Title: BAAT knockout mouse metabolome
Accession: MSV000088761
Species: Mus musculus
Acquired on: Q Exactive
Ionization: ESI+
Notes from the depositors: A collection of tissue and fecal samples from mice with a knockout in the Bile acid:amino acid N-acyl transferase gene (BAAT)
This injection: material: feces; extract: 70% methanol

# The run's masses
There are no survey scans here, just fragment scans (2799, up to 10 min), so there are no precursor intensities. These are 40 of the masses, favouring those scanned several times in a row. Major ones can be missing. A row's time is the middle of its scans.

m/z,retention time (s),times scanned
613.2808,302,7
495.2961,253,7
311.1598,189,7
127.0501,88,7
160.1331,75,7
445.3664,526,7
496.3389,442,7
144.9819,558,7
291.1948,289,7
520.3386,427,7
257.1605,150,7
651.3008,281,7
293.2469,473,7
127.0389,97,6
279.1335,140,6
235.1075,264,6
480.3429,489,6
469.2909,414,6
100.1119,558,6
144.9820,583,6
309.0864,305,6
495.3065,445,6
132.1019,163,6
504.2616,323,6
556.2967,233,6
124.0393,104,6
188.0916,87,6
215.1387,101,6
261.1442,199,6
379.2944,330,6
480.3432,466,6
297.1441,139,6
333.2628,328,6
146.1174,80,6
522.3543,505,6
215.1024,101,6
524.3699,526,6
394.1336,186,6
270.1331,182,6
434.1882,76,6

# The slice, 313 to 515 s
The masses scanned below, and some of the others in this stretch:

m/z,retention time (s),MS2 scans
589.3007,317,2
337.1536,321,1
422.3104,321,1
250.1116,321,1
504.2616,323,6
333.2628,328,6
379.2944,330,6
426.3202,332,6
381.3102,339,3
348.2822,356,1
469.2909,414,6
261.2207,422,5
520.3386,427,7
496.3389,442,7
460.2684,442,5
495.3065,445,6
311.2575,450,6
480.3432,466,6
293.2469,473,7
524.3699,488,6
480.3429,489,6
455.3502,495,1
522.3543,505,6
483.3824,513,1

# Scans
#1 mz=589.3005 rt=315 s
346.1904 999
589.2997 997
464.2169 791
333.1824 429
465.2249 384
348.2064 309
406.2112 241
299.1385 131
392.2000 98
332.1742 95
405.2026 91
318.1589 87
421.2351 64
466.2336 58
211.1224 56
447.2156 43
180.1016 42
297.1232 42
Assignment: Ion C33H41N4O6+, likely [M+H]+ of C33H40N4O6; structure open. (p = 0.85).
Assigned peaks: 589.2997 precursor; 466.2336 C26H32N3O5+; 464.2169 C26H30N3O5+; 447.2156 C28H31O5+; 406.2112 C24H28N3O3+; 405.2026 C21H29N2O6+; 392.2000 C28H26NO+; 348.2064 C22H26N3O+; 346.1904 C22H24N3O+; 333.1824 C21H23N3O+•; 332.1742 C21H22N3O+; 318.1589 C20H20N3O+; 299.1385 C17H19N2O3+; 297.1232 C17H17N2O3+; 211.1224 C14H15N2+; 180.1016 C10H14NO2+
Structure candidates for C33H40N4O6 [M+H]+, most likely first: CC=C1C(=CC2=NC(=Cc3[nH]c(CC4NC(=O)C(CC)=C4C)c(C)c3CCC(=O)O)C(CCC(=O)O)=C2C)NC(=O)C1C (in silico): 10%; other: 90%

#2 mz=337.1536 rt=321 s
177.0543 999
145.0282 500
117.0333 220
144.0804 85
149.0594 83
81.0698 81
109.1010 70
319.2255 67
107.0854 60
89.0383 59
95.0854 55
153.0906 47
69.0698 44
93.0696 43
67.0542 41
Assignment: [M+H]+ of C20H20N2O3, probably COc1cc(C=CC(=O)NCCc2c[nH]c3ccccc23)ccc1O. (p = 0.76).
Assigned peaks: 177.0543 C10H9O3+ feruloyl acylium; 153.0906 C9H13O2+; 149.0594 C9H9O2+ from *C=Cc1ccc(O)c(OC)c1; 145.0282 C9H5O2+; 144.0804 C10H10N+ from *CCc1c[nH]c2ccccc12; 117.0333 C8H5O+; 109.1010 C8H13+; 107.0854 C8H11+; 95.0854 C7H11+; 93.0696 C7H9+; 89.0383 C7H5+; 81.0698 C6H9+; 69.0698 C5H9+; 67.0542 C5H7+
Structure candidates for C20H20N2O3 [M+H]+, most likely first: COc1cc(C=CC(=O)NCCc2c[nH]c3ccccc23)ccc1O: 76%; other: 24%

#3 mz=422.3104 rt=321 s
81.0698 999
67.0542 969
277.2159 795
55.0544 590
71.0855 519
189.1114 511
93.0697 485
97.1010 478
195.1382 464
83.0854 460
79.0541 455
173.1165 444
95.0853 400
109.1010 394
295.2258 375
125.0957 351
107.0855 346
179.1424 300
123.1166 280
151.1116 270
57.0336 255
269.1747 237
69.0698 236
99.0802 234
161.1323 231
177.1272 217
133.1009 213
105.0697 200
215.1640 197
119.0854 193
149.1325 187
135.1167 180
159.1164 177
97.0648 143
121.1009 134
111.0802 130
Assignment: Probably MG 18:1;O3, C21H40O7, as [M+NH4]+. (p = 0.83).
Assigned peaks: 295.2258 C18H31O3+; 277.2159 C18H29O2+; 215.1640 C12H23O3+; 195.1382 C12H19O2+; 189.1114 C9H17O4+; 179.1424 C12H19O+; 177.1272 C12H17O+; 173.1165 C9H17O3+; 161.1323 C12H17+; 159.1164 C12H15+; 151.1116 C10H15O+; 149.1325 C11H17+; 135.1167 C10H15+; 133.1009 C10H13+; 125.0957 C8H13O+; 123.1166 C9H15+; 121.1009 C9H13+; 119.0854 C9H11+; 111.0802 C7H11O+; 109.1010 C8H13+; 107.0855 C8H11+; 105.0697 C8H9+; 99.0802 C6H11O+; 97.1010 C7H13+; 97.0648 C6H9O+; 95.0853 C7H11+; 93.0697 C7H9+; 83.0854 C6H11+; 81.0698 C6H9+; 79.0541 C6H7+; 71.0855 C5H11+; 69.0698 C5H9+; 67.0542 C5H7+; 57.0336 C3H5O+; 55.0544 C4H7+

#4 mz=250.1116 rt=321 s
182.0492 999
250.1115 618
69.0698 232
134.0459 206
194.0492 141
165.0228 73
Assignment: Tentatively N-(3-methylbut-2-enyl)-2-methylsulfanyl-7H-purin-6-amine, CSc1nc(NCC=C(C)C)c2[nH]cnc2n1 (C11H15N5S, [M+H]+). (p = 0.52).
Assigned peaks: 250.1115 precursor; 194.0492 C7H8N5S+; 182.0492 C6H8N5S+; 165.0228 C6H5N4S+; 134.0459 C5H4N5+; 69.0698 C5H9+
Structure candidates for C11H15N5S [M+H]+, most likely first: N-(3-methylbut-2-enyl)-2-methylsulfanyl-7H-purin-6-amine, CSc1nc(NCC=C(C)C)c2[nH]cnc2n1: 52%; other: 48%

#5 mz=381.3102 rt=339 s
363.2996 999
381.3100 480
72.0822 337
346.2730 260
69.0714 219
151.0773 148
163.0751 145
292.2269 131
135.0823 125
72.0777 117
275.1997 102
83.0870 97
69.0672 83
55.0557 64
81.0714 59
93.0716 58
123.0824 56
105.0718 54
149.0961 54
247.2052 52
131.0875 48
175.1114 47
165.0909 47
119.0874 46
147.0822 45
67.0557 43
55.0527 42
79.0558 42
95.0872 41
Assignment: Ion C22H41N2O3+, likely [M+H]+ of C22H40N2O3; structure open. A better scan would help confirm this. (p = 0.83).
Assigned peaks: 381.3100 precursor; 363.2996 C22H39N2O2+; 346.2730 C22H36NO2+; 292.2269 C18H30NO2+; 247.2052 C17H27O+; 175.1114 C12H15O+; 165.0909 C10H13O2+; 163.0751 C10H11O2+; 149.0961 C10H13O+

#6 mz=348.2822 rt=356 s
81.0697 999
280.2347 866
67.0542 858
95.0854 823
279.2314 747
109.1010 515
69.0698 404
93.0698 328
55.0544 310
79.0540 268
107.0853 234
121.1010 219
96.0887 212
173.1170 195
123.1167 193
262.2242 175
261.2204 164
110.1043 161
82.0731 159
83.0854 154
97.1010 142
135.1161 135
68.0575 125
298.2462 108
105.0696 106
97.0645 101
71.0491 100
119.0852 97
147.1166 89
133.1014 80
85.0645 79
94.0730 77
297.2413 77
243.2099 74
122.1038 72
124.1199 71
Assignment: Ion C19H39O5+, likely [M+H]+ of C19H38O5; structure open. What was isolated is the M+1 isotope of that ion. (p = 0.78)

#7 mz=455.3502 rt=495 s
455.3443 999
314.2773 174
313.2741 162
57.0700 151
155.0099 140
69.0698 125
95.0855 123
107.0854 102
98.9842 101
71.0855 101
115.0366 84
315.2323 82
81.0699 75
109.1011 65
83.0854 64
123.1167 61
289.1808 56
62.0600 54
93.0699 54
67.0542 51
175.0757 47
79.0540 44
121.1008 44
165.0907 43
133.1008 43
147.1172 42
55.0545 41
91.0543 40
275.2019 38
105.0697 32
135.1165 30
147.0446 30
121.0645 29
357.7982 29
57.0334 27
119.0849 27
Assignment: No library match. No confident formula. Small ions: 135.1165 C10H15+, 133.1008 C10H13+, 123.1167 C9H15+, 121.1008 C9H13+, 121.0645 C8H9O+, 119.0849 C9H11+, 109.1011 C8H13+, 107.0854 C8H11+, 105.0697 C8H9+, 95.0855 C7H11+, 93.0699 C7H9+, 91.0543 C7H7+, 83.0854 C6H11+, 81.0699 C6H9+, 79.0540 C6H7+, 71.0855 C5H11+, 69.0698 C5H9+, 67.0542 C5H7+, 62.0600 C2H8NO+, 57.0700 C4H9+, 57.0334 C3H5O+, 55.0545 C4H7+.

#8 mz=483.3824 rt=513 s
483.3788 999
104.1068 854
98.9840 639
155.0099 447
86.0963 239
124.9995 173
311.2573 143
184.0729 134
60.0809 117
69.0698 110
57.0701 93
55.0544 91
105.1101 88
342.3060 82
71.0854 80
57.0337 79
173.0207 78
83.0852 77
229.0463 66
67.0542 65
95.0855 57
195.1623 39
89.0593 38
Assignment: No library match. No confident formula. Small ions: 104.1068 C5H14NO+, 95.0855 C7H11+, 86.0963 C5H12N+, 83.0852 C6H11+, 71.0854 C5H11+, 69.0698 C5H9+, 67.0542 C5H7+, 60.0809 C3H10N+, 57.0701 C4H9+, 57.0337 C3H5O+, 55.0544 C4H7+.

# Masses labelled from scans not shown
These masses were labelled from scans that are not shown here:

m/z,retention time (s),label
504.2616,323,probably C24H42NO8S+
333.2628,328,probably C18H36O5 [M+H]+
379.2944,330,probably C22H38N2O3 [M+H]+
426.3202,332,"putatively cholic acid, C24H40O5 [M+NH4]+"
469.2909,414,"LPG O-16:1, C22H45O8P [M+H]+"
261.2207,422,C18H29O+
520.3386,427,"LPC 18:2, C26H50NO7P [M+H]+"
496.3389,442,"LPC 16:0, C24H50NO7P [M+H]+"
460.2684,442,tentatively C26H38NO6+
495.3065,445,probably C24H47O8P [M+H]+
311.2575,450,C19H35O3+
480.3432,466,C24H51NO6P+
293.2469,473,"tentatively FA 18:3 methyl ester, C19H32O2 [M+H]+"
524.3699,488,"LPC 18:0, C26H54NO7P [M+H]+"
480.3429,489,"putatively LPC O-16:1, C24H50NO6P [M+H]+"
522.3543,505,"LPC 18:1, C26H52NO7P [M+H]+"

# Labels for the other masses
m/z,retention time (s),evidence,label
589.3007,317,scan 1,probably C33H40N4O6 [M+H]+
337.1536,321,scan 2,"likely COc1cc(C=CC(=O)NCCc2c[nH]c3ccccc23)ccc1O, C20H20N2O3 [M+H]+"
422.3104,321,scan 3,"likely MG 18:1;O3, C21H40O7 [M+NH4]+"
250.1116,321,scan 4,"tentatively N-(3-methylbut-2-enyl)-2-methylsulfanyl-7H-purin-6-amine, C11H15N5S [M+H]+"
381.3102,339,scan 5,probably C22H40N2O3 [M+H]+
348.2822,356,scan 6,perhaps an isotope peak of C19H39O5+
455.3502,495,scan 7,unknown
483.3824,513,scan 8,unknown